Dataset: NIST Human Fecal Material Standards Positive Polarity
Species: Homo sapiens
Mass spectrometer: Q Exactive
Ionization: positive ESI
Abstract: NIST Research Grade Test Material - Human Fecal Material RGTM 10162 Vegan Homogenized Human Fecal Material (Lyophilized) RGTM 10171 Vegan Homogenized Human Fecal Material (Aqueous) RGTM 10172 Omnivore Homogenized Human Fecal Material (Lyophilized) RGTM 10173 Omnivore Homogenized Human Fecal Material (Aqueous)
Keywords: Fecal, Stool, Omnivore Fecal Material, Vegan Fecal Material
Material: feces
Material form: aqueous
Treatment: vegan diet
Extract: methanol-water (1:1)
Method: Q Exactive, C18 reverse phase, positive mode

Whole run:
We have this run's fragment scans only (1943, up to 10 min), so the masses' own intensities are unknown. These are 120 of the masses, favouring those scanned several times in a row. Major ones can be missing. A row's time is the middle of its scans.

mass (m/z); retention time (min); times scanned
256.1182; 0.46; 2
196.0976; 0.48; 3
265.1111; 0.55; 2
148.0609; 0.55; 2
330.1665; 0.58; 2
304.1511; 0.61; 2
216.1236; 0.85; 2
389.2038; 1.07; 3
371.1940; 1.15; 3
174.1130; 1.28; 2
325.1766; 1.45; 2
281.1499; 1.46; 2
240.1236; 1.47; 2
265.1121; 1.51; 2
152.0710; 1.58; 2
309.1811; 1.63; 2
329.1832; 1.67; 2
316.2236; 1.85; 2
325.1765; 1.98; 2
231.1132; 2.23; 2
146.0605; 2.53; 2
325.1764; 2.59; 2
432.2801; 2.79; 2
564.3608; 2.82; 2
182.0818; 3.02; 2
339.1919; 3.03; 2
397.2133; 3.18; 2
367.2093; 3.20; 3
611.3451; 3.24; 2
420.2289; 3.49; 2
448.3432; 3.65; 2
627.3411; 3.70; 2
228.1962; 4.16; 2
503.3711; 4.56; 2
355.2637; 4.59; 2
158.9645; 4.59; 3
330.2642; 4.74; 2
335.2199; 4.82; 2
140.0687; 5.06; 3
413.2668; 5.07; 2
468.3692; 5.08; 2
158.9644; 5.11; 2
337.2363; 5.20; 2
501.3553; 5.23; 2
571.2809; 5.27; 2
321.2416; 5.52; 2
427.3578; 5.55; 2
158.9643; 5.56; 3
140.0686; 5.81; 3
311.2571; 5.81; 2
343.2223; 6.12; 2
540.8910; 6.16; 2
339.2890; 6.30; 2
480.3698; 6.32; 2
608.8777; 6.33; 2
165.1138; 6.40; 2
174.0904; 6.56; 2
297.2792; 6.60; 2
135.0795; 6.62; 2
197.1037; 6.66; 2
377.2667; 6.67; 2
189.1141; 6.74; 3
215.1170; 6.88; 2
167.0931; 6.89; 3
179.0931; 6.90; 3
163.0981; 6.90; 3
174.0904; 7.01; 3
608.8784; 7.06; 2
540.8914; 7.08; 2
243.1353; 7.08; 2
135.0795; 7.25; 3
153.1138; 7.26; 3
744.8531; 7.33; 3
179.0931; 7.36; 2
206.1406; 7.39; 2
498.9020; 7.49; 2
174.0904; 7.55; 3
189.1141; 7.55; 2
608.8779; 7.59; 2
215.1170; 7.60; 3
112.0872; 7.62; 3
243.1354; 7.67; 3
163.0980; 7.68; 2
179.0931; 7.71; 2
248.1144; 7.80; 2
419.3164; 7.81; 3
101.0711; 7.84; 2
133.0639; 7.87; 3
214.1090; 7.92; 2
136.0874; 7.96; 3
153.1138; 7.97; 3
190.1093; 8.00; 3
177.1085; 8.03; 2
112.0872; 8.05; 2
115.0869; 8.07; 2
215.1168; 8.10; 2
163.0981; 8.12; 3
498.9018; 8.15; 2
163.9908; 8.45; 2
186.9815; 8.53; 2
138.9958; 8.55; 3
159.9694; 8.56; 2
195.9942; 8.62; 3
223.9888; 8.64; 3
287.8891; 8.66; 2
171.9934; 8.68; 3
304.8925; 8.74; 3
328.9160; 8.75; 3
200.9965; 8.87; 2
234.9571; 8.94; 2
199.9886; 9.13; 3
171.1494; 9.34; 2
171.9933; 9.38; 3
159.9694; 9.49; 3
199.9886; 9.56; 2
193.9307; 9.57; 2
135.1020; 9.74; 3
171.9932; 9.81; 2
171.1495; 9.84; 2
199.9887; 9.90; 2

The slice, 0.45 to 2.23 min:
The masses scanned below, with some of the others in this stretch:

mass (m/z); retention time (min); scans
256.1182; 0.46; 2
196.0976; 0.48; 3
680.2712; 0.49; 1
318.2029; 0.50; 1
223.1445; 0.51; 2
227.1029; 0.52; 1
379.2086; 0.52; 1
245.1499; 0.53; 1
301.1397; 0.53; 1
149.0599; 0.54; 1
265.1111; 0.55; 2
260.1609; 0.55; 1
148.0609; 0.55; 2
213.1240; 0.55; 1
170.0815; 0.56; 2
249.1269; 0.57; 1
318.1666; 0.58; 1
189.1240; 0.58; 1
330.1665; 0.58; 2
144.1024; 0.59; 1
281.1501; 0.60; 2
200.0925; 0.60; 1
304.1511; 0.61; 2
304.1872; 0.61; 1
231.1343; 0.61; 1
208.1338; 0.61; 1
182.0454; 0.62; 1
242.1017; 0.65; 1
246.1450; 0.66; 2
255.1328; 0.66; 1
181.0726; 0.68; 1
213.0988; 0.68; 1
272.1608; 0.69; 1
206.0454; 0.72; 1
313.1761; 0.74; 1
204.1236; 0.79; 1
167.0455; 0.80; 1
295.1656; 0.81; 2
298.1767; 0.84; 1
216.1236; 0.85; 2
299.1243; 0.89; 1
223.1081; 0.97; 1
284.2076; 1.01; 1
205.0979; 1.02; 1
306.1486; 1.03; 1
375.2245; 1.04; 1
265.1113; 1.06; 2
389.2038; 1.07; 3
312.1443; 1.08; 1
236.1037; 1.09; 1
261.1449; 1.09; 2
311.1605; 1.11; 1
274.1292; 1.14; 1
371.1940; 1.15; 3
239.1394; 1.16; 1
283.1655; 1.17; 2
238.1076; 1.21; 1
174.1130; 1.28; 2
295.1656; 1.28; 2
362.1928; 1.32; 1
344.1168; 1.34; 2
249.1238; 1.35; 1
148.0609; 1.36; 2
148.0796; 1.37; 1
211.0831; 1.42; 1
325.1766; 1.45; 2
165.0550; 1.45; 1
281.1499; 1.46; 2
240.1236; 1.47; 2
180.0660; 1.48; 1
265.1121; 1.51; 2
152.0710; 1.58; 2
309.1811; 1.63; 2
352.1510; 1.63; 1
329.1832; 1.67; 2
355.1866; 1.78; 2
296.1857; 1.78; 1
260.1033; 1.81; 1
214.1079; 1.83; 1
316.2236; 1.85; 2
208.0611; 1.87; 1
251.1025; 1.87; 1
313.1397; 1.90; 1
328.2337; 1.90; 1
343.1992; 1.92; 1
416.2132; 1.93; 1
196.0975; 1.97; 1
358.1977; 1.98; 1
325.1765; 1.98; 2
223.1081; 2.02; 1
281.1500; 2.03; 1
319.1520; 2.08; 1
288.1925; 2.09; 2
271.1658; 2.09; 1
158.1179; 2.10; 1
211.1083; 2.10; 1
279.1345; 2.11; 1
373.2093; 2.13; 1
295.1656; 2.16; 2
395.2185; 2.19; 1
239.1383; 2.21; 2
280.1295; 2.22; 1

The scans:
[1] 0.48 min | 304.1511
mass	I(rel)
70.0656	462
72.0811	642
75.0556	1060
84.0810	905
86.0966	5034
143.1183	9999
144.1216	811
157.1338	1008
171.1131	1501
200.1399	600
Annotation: C12H22N3O6+; most likely C12H21N3O6 as [M+H]+. No structure assigned. Confidence 0.97.
Fragment ions:
200.1399 C9H18N3O2+
171.1131 C8H15N2O2+
157.1338 C8H17N2O+
143.1183 C7H15N2O+
86.0966 C5H12N+
84.0810 C5H10N+
75.0556 C2H7N2O+
72.0811 C4H10N+
70.0656 C4H8N+
Ranked candidates for C12H21N3O6 [M+H]+:
Gly-Ile-Asp, CCC(C)C(NC(=O)CN)C(=O)NC(CC(=O)O)C(=O)O, p=0.10
Gly-Leu-Asp, CC(C)CC(NC(=O)CN)C(=O)NC(CC(=O)O)C(=O)O, p=0.06
none of these, p=0.84

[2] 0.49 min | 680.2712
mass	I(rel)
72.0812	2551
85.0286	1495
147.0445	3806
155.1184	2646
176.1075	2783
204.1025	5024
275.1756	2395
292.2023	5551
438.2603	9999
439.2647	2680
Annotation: Fragments with one fitting formula: 155.1184 C8H15N2O+, 85.0286 C4H5O2+, 72.0812 C4H10N+.

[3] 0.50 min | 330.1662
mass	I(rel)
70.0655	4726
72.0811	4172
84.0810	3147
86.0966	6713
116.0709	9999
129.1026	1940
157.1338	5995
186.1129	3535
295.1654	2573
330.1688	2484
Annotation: C14H24N3O6+; most likely C14H23N3O6 as [M+H]+. No structure assigned. Confidence 0.78.
Fragment ions:
330.1688 precursor
186.1129 C9H16NO3+
157.1338 C8H17N2O+
129.1026 C6H13N2O+
116.0709 C5H10NO2+
86.0966 C5H12N+
84.0810 C5H10N+
72.0811 C4H10N+
70.0655 C4H8N+
Ranked candidates for C14H23N3O6 [M+H]+:
Asp-Val-Pro, CC(C)C(NC(=O)C(N)CC(=O)O)C(=O)N1CCCC1C(=O)O, p=0.15
Val-Asp-Pro, CC(C)C(N)C(=O)NC(CC(=O)O)C(=O)N1CCCC1C(=O)O, p=0.07
none of these, p=0.78

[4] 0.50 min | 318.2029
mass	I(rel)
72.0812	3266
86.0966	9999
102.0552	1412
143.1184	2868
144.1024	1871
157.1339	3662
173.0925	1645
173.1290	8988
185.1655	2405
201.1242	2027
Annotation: C14H28N3O5+; most likely C14H27N3O5 as [M+H]+. No structure assigned. Confidence 0.97. Class: Polypeptides.
Fragment ions:
201.1242 C9H17N2O3+
185.1655 C10H21N2O+
173.1290 C8H17N2O2+
173.0925 C7H13N2O3+
157.1339 C8H17N2O+
144.1024 C7H14NO2+
143.1184 C7H15N2O+
102.0552 C4H8NO2+
86.0966 C5H12N+
72.0812 C4H10N+

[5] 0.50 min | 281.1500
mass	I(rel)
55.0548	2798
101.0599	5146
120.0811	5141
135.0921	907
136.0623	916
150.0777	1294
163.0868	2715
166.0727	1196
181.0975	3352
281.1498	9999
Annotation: Ion formula probably C14H21N2O4+. Another ion of the same compound would help confirm this. Confidence 0.84.
Fragment ions:
281.1498 precursor
181.0975 C9H13N2O2+
163.0868 C9H11N2O+
135.0921 C8H11N2+
120.0811 C8H10N+
101.0599 C5H9O2+
55.0548 C4H7+

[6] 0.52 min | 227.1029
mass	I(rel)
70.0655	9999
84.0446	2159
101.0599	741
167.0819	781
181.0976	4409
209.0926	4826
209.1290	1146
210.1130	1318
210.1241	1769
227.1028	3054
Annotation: The ion is C10H15N2O4+. Confidence 1.00. Class: Carboxylic acids and derivatives.
Fragment ions:
227.1028 precursor
209.0926 C10H13N2O3+
181.0976 C9H13N2O2+
167.0819 C8H11N2O2+
101.0599 C5H9O2+
84.0446 C4H6NO+
70.0655 C4H8N+

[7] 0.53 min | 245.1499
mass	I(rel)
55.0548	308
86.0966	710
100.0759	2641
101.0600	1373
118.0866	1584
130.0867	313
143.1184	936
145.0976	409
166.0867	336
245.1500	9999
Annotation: The ion is C11H21N2O4+. Confidence 0.98.
Fragment ions:
245.1500 precursor
166.0867 C9H12NO2+
145.0976 C6H13N2O2+
143.1184 C7H15N2O+
130.0867 C6H12NO2+
118.0866 C5H12NO2+
101.0600 C5H9O2+
100.0759 C5H10NO+
86.0966 C5H12N+
55.0548 C4H7+

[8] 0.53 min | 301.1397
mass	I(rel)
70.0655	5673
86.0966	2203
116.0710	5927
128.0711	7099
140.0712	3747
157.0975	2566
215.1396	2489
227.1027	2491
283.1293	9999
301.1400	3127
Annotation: C13H21N2O6+; most likely C13H20N2O6 as [M+H]+. No structure assigned. Confidence 0.80.
Fragment ions:
301.1400 precursor
283.1293 C13H19N2O5+
227.1027 C10H15N2O4+
215.1396 C10H19N2O3+
157.0975 C7H13N2O2+
140.0712 C7H10NO2+
128.0711 C6H10NO2+
116.0710 C5H10NO2+
86.0966 C5H12N+
70.0655 C4H8N+

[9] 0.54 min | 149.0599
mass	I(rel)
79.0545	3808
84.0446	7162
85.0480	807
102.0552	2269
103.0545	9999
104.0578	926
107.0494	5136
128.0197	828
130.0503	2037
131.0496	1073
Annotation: C9H9O2+; most likely C9H8O2 as [M+H]+. No structure assigned. Confidence 0.99.
Fragment ions:
131.0496 C9H7O+
107.0494 C7H7O+
103.0545 C8H7+
79.0545 C6H7+

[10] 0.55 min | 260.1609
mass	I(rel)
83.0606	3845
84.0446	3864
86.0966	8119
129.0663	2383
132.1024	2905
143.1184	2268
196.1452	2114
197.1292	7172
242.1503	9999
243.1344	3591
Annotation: C11H22N3O4+; most likely C11H21N3O4 as [M+H]+. No structure assigned. Confidence 1.00.
Fragment ions:
243.1344 C11H19N2O4+
242.1503 C11H20N3O3+
197.1292 C10H17N2O2+
196.1452 C10H18N3O+
143.1184 C7H15N2O+
132.1024 C6H14NO2+
129.0663 C5H9N2O2+
86.0966 C5H12N+
84.0446 C4H6NO+
83.0606 C4H7N2+
Ranked candidates for C11H21N3O4 [M+H]+:
Gln-Ile, CCC(C)C(NC(=O)C(N)CCC(N)=O)C(=O)O, p=0.10
Gln-Leu, CC(C)CC(NC(=O)C(N)CCC(N)=O)C(=O)O, p=0.06
none of these, p=0.84

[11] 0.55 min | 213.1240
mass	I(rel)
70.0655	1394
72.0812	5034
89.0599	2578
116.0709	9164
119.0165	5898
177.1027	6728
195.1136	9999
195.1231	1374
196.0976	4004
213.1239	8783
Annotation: C10H17N2O3+; most likely C10H16N2O3 as [M+H]+. No structure assigned. Confidence 0.96.
Fragment ions:
213.1239 precursor
196.0976 C10H14NO3+
195.1136 C10H15N2O2+
177.1027 C10H13N2O+
116.0709 C5H10NO2+
89.0599 C4H9O2+
72.0812 C4H10N+
70.0655 C4H8N+
Ranked candidates for C10H16N2O3 [M+H]+:
OCCc1cnc(CCO)c(CCO)n1 (in silico), p=0.16
none of these, p=0.84

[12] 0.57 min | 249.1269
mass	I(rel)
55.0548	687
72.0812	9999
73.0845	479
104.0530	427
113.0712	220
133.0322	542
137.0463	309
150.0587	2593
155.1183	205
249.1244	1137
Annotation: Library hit: CSCCC(NC(=O)C(N)C(C)C)C(=O)O; C10H20N2O3S; [M+H]+.
Fragment ions:
155.1183 C8H15N2O+
150.0587 C5H12NO2S+ (*NC(CCSC)C(=O)O)
133.0322 C5H9O2S+ (*C(CCSC)C(=O)O)
104.0530 C4H10NS+
72.0812 C4H10N+ valine immonium
55.0548 C4H7+

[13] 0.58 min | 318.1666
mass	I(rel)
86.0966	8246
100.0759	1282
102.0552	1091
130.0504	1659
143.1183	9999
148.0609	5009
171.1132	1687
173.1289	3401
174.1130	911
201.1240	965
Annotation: C13H24N3O6+; most likely C13H23N3O6 as [M+H]+. No structure assigned. Confidence 0.96.
Fragment ions:
201.1240 C9H17N2O3+
174.1130 C8H16NO3+
173.1289 C8H17N2O2+
171.1132 C8H15N2O2+
148.0609 C5H10NO4+
143.1183 C7H15N2O+
130.0504 C5H8NO3+
102.0552 C4H8NO2+
100.0759 C5H10NO+
86.0966 C5H12N+

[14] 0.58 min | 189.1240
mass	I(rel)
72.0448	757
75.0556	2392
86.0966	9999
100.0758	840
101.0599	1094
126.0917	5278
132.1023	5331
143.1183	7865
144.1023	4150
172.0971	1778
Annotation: C8H17N2O3+; most likely C8H16N2O3 as [M+H]+. No structure assigned. Confidence 0.97.
Fragment ions:
172.0971 C8H14NO3+
144.1023 C7H14NO2+
143.1183 C7H15N2O+
132.1023 C6H14NO2+
126.0917 C7H12NO+
101.0599 C5H9O2+
100.0758 C5H10NO+
86.0966 C5H12N+
75.0556 C2H7N2O+
72.0448 C3H6NO+
Ranked candidates for C8H16N2O3 [M+H]+:
Gly-Ile, CCC(C)C(NC(=O)CN)C(=O)O, p=0.21
Gly-Leu, CC(C)CC(NC(=O)CN)C(=O)O, p=0.04
none of these, p=0.75

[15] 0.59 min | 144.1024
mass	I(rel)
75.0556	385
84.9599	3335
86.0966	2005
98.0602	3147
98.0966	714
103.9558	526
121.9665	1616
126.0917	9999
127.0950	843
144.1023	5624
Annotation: The ion is C7H14NO2+. Confidence 0.97.
Fragment ions:
144.1023 precursor
126.0917 C7H12NO+
98.0966 C6H12N+
98.0602 C5H8NO+
86.0966 C5H12N+

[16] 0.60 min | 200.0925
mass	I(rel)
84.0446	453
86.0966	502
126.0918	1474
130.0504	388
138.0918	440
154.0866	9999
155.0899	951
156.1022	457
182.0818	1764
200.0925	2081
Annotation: Ion formula probably C9H14NO4+. Confidence 0.89.
Fragment ions:
200.0925 precursor
182.0818 C9H12NO3+
156.1022 C8H14NO2+
154.0866 C8H12NO2+
138.0918 C8H12NO+
126.0918 C7H12NO+
86.0966 C5H12N+
84.0446 C4H6NO+

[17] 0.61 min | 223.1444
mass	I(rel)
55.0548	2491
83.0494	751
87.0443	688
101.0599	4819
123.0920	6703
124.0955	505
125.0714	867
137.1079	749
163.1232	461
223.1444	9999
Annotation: The ion is C12H19N2O2+. Confidence 0.96.
Fragment ions:
223.1444 precursor
163.1232 C10H15N2+
137.1079 C8H13N2+
125.0714 C6H9N2O+
123.0920 C7H11N2+
101.0599 C5H9O2+
87.0443 C4H7O2+
83.0494 C5H7O+
55.0548 C4H7+

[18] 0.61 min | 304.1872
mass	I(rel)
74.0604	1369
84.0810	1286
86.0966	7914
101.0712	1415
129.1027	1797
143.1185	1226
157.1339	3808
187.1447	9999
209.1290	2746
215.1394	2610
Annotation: C13H26N3O5+; most likely C13H25N3O5 as [M+H]+. No structure assigned. Confidence 0.95.
Fragment ions:
215.1394 C10H19N2O3+
209.1290 C11H17N2O2+
187.1447 C9H19N2O2+
157.1339 C8H17N2O+
143.1185 C7H15N2O+
129.1027 C6H13N2O+
101.0712 C4H9N2O+
86.0966 C5H12N+
84.0810 C5H10N+
74.0604 C3H8NO+
Ranked candidates for C13H25N3O5 [M+H]+:
Ile-Ala-Thr, CCC(C)C(N)C(=O)NC(C)C(=O)NC(C(=O)O)C(C)O, p=0.23
Leu-Ala-Thr, CC(C)CC(N)C(=O)NC(C)C(=O)NC(C(=O)O)C(C)O, p=0.06
none of these, p=0.71

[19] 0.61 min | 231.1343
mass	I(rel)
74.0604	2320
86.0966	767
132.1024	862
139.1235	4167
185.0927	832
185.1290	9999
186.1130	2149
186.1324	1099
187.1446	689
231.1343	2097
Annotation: C10H19N2O4+; most likely C10H18N2O4 as [M+H]+. No structure assigned. Confidence 0.98.
Fragment ions:
231.1343 precursor
187.1446 C9H19N2O2+
186.1130 C9H16NO3+
185.1290 C9H17N2O2+
185.0927 C8H13N2O3+
139.1235 C8H15N2+
132.1024 C6H14NO2+
86.0966 C5H12N+
74.0604 C3H8NO+
Ranked candidates for C10H18N2O4 [M+H]+:
CC(C)C(NN1CCCC1C(=O)O)C(=O)O, p=0.11
none of these, p=0.89

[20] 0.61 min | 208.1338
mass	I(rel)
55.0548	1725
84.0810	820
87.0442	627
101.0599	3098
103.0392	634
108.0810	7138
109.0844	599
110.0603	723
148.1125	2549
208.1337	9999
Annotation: The ion is C12H18NO2+. Confidence 1.00.
Fragment ions:
208.1337 precursor
148.1125 C10H14N+
110.0603 C6H8NO+
108.0810 C7H10N+
101.0599 C5H9O2+
87.0442 C4H7O2+
84.0810 C5H10N+
55.0548 C4H7+

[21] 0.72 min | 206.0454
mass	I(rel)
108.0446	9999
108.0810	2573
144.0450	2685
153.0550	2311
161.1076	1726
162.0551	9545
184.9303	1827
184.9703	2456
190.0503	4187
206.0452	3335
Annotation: C10H8NO4+; most likely C10H7NO4 as [M+H]+. No structure assigned. Confidence 0.76.
Fragment ions:
206.0452 precursor
162.0551 C9H8NO2+
144.0450 C9H6NO+
108.0446 C6H6NO+

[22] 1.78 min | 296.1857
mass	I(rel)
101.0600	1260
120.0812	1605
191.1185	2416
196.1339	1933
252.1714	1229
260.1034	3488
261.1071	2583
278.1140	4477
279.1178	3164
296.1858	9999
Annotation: Fragments with one fitting formula: 120.0812 C8H10N+, 101.0600 C5H9O2+. Possible markers: 120.0812 (phenylalanine immonium).

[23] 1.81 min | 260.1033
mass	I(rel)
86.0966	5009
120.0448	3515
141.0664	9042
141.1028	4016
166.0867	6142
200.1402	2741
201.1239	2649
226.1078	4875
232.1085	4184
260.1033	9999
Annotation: The ion is C13H14N3O3+. Another ion of the same compound would help confirm this. Confidence 0.97.
Fragment ions:
260.1033 precursor
232.1085 C12H14N3O2+
166.0867 C9H12NO2+
141.0664 C6H9N2O2+
120.0448 C7H6NO+

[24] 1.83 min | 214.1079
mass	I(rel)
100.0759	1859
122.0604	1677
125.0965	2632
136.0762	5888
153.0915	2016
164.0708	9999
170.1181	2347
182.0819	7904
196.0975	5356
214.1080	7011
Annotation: C10H16NO4+; most likely C10H15NO4 as [M+H]+. No structure assigned. Confidence 0.90.
Fragment ions:
214.1080 precursor
196.0975 C10H14NO3+
182.0819 C9H12NO3+
170.1181 C9H16NO2+
164.0708 C9H10NO2+
153.0915 C9H13O2+
136.0762 C8H10NO+
125.0965 C8H13O+
122.0604 C7H8NO+
100.0759 C5H10NO+

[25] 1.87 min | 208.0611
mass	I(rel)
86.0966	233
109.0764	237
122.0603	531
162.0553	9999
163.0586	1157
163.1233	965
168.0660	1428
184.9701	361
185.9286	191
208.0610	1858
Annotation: C10H10NO4+; most likely C10H9NO4 as [M+H]+. No structure assigned. Confidence 0.88.
Fragment ions:
208.0610 precursor
162.0553 C9H8NO2+
122.0603 C7H8NO+

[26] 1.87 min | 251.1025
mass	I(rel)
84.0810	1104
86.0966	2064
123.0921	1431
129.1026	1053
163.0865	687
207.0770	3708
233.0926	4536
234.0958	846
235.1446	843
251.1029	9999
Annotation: The ion is C12H15N2O4+. Confidence 0.99.
Fragment ions:
251.1029 precursor
233.0926 C12H13N2O3+
207.0770 C10H11N2O3+
163.0865 C9H11N2O+
123.0921 C7H11N2+
84.0810 C5H10N+

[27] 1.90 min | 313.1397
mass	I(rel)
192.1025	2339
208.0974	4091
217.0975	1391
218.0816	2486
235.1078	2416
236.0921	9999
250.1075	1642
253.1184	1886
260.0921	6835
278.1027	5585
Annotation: C14H21N2O6+; most likely C14H20N2O6 as [M+H]+. No structure assigned. Confidence 0.85.
Fragment ions:
278.1027 C14H16NO5+
260.0921 C14H14NO4+
253.1184 C12H17N2O4+
250.1075 C13H16NO4+
236.0921 C12H14NO4+
235.1078 C12H15N2O3+
218.0816 C12H12NO3+
217.0975 C12H13N2O2+
208.0974 C11H14NO3+
192.1025 C11H14NO2+

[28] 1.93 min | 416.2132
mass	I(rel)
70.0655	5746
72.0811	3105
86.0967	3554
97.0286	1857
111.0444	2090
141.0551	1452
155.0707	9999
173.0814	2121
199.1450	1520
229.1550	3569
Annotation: The ion is C16H34NO11+. Confidence 0.97.
Fragment ions:
173.0814 C8H13O4+
155.0707 C8H11O3+
141.0551 C7H9O3+
111.0444 C6H7O2+
97.0286 C5H5O2+

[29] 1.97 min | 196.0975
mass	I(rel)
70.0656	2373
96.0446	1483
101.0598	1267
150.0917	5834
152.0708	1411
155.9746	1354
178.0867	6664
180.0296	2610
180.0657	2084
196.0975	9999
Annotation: The ion is C10H14NO3+. Confidence 0.93.
Fragment ions:
196.0975 precursor
180.0657 C9H10NO3+
178.0867 C10H12NO2+
152.0708 C8H10NO2+
150.0917 C9H12NO+
101.0598 C5H9O2+
96.0446 C5H6NO+
70.0656 C4H8N+

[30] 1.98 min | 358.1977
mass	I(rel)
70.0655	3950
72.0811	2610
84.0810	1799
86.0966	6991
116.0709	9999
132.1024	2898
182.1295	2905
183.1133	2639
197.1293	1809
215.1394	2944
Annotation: C16H28N3O6+; most likely C16H27N3O6 as [M+H]+. No structure assigned. Confidence 0.93.
Fragment ions:
215.1394 C10H19N2O3+
197.1293 C10H17N2O2+
183.1133 C9H15N2O2+
182.1295 C9H16N3O+
132.1024 C6H14NO2+
116.0709 C5H10NO2+
86.0966 C5H12N+
84.0810 C5H10N+
72.0811 C4H10N+
70.0655 C4H8N+
Ranked candidates for C16H27N3O6 [M+H]+:
Glu-Ile-Pro, CCC(C)C(NC(=O)C(N)CCC(=O)O)C(=O)N1CCCC1C(=O)O, p=0.23
Glu-Leu-Pro, CC(C)CC(NC(=O)C(N)CCC(=O)O)C(=O)N1CCCC1C(=O)O, p=0.11
none of these, p=0.66

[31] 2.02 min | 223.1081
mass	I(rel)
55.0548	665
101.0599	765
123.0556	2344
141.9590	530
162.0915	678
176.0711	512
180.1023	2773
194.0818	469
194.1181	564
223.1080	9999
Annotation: The ion is C11H15N2O3+. Confidence 0.95.
Fragment ions:
223.1080 precursor
194.0818 C10H12NO3+
180.1023 C10H14NO2+
176.0711 C10H10NO2+
162.0915 C10H12NO+
123.0556 C6H7N2O+
101.0599 C5H9O2+
55.0548 C4H7+

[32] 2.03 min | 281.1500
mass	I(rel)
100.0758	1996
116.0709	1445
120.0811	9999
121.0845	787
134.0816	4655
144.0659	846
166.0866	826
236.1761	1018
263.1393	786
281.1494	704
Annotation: C14H21N2O4+; most likely C14H20N2O4 as [M+H]+. No structure assigned. Confidence 0.96.
Fragment ions:
281.1494 precursor
263.1393 C14H19N2O3+
166.0866 C9H12NO2+
144.0659 C6H10NO3+
134.0816 C5H12NO3+
120.0811 C8H10N+
116.0709 C5H10NO2+
100.0758 C5H10NO+
Ranked candidates for C14H20N2O4 [M+H]+:
COC(=O)C(NC(=O)C(N)Cc1ccccc1)C(C)O (in silico), p=0.21
none of these, p=0.79

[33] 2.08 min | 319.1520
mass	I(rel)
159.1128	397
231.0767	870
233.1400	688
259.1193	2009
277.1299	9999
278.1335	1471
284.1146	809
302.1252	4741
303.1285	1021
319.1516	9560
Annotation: Ion formula probably C14H19N6O3+. Confidence 0.77.
Fragment ions:
319.1516 precursor
302.1252 C14H16N5O3+
284.1146 C14H14N5O2+
277.1299 C13H17N4O3+
259.1193 C13H15N4O2+
233.1400 C12H17N4O+
231.0767 C12H11N2O3+

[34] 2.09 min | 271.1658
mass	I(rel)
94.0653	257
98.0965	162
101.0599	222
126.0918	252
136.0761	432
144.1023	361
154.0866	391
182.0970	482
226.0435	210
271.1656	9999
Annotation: Ion formula probably C13H23N2O4+. Confidence 0.72.
Fragment ions:
271.1656 precursor
182.0970 C13H12N+
154.0866 C8H12NO2+
144.1023 C7H14NO2+
136.0761 C8H10NO+
126.0918 C7H12NO+
101.0599 C5H9O2+
98.0965 C6H12N+
94.0653 C6H8N+

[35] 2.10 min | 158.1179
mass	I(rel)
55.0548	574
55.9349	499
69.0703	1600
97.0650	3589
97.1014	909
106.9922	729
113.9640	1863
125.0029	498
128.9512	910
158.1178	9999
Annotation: The ion is C8H16NO2+. Confidence 0.96.
Fragment ions:
158.1178 precursor
97.1014 C7H13+
97.0650 C6H9O+
69.0703 C5H9+
55.0548 C4H7+

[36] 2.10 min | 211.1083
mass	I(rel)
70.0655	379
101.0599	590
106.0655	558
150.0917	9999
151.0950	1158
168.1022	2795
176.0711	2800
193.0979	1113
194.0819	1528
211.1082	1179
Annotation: The ion is C10H15N2O3+. Confidence 1.00.
Fragment ions:
211.1082 precursor
194.0819 C10H12NO3+
193.0979 C10H13N2O2+
176.0711 C10H10NO2+
168.1022 C9H14NO2+
150.0917 C9H12NO+
106.0655 C7H8N+
101.0599 C5H9O2+

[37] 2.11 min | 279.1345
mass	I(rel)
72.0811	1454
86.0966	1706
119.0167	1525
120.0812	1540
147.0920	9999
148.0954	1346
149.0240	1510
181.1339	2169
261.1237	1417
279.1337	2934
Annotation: C14H19N2O4+; most likely C14H18N2O4 as [M+H]+. No structure assigned. Confidence 0.78.
Fragment ions:
279.1337 precursor
261.1237 C14H17N2O3+
181.1339 C10H17N2O+
149.0240 C8H5O3+
147.0920 C9H11N2+
120.0812 C8H10N+
86.0966 C5H12N+
72.0811 C4H10N+
Ranked candidates for C14H18N2O4 [M+H]+:
alpha-ribazole, Cc1cc2ncn(C3OC(CO)C(O)C3O)c2cc1C, p=0.25
none of these, p=0.75

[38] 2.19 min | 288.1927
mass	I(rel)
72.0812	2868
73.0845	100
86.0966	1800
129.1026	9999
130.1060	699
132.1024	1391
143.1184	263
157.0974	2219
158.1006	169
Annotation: C13H26N3O4+; most likely C13H25N3O4 as [M+H]+. No structure assigned. Confidence 1.00.
Fragment ions:
157.0974 C7H13N2O2+
132.1024 C6H14NO2+
129.1026 C6H13N2O+
86.0966 C5H12N+
72.0812 C4H10N+
Ranked candidates for C13H25N3O4 [M+H]+:
Gly-Val-Leu, CC(C)CC(NC(=O)C(NC(=O)CN)C(C)C)C(=O)O, p=0.32
Gly-Val-Ile, CCC(C)C(NC(=O)C(NC(=O)CN)C(C)C)C(=O)O, p=0.07
none of these, p=0.61

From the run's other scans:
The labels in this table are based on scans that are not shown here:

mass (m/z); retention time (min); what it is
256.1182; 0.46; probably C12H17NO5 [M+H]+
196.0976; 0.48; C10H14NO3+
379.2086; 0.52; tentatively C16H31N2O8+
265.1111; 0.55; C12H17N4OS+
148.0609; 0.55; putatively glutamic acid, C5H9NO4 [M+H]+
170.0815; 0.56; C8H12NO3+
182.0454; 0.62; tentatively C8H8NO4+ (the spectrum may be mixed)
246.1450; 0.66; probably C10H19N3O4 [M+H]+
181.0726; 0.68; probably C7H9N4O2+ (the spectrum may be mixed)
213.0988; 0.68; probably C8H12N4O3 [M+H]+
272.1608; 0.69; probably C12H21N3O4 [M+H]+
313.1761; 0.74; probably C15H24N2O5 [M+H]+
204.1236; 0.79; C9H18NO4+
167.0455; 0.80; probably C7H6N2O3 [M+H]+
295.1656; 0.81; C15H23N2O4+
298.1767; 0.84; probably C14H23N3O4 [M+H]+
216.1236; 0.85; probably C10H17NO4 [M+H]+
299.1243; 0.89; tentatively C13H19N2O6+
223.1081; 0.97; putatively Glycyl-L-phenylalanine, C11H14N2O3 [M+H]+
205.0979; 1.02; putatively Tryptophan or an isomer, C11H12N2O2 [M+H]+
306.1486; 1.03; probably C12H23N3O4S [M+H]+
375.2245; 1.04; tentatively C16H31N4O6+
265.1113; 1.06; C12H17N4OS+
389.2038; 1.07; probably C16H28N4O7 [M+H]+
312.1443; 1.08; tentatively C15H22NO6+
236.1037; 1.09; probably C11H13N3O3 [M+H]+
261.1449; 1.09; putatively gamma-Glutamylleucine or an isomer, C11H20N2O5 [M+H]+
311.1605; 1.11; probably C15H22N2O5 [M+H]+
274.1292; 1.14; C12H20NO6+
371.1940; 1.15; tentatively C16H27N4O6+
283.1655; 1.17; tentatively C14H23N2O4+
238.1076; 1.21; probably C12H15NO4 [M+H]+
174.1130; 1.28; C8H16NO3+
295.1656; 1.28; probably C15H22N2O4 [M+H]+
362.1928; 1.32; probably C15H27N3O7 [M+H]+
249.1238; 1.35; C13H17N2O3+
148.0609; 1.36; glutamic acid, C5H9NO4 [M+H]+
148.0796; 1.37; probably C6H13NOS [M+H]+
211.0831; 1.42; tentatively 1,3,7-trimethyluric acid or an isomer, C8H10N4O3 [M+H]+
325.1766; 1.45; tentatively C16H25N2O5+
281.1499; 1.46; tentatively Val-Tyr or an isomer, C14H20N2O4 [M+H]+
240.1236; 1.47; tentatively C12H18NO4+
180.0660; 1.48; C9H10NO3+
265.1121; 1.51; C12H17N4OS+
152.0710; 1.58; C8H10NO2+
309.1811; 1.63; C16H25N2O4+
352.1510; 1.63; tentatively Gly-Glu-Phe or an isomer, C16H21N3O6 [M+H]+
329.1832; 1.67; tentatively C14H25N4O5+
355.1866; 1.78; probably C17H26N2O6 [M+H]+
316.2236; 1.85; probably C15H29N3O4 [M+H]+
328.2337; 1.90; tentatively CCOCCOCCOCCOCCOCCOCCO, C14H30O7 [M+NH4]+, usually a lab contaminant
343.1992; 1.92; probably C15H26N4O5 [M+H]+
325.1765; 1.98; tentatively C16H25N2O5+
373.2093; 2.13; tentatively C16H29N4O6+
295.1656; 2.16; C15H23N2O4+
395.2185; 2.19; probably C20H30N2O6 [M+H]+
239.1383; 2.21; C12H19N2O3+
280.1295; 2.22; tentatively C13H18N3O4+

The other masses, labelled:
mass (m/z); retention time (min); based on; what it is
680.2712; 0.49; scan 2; unlabelled
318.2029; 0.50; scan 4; probably C14H27N3O5 [M+H]+
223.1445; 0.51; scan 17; C12H19N2O2+
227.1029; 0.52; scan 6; C10H15N2O4+
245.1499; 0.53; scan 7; C11H21N2O4+
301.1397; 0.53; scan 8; probably C13H20N2O6 [M+H]+
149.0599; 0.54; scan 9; probably C9H8O2 [M+H]+
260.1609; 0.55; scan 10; probably C11H21N3O4 [M+H]+
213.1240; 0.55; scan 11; probably C10H16N2O3 [M+H]+
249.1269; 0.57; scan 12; putatively CSCCC(NC(=O)C(N)C(C)C)C(=O)O, C10H20N2O3S [M+H]+
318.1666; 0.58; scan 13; probably C13H23N3O6 [M+H]+
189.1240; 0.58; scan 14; probably C8H16N2O3 [M+H]+
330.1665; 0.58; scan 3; probably C14H23N3O6 [M+H]+
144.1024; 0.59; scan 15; C7H14NO2+
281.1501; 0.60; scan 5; tentatively C14H21N2O4+
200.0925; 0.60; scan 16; tentatively C9H14NO4+
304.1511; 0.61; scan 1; probably C12H21N3O6 [M+H]+
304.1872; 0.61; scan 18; probably C13H25N3O5 [M+H]+
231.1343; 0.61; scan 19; probably C10H18N2O4 [M+H]+
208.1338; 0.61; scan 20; C12H18NO2+
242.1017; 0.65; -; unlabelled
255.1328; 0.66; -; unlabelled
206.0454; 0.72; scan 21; probably C10H7NO4 [M+H]+
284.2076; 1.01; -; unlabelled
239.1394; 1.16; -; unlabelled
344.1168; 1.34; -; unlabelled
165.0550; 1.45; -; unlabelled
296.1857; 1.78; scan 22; unlabelled
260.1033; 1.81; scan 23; probably C13H14N3O3+
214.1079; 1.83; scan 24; probably C10H15NO4 [M+H]+
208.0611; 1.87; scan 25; probably C10H9NO4 [M+H]+
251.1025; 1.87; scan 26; C12H15N2O4+
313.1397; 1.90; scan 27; probably C14H20N2O6 [M+H]+
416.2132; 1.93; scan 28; C16H34NO11+
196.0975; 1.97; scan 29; C10H14NO3+
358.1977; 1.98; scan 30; probably C16H27N3O6 [M+H]+
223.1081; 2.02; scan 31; C11H15N2O3+
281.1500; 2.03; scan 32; probably C14H20N2O4 [M+H]+
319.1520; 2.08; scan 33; tentatively C14H19N6O3+
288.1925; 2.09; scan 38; probably C13H25N3O4 [M+H]+
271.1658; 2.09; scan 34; tentatively C13H23N2O4+
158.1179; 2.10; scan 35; C8H16NO2+
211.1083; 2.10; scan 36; C10H15N2O3+
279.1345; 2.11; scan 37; probably C14H18N2O4 [M+H]+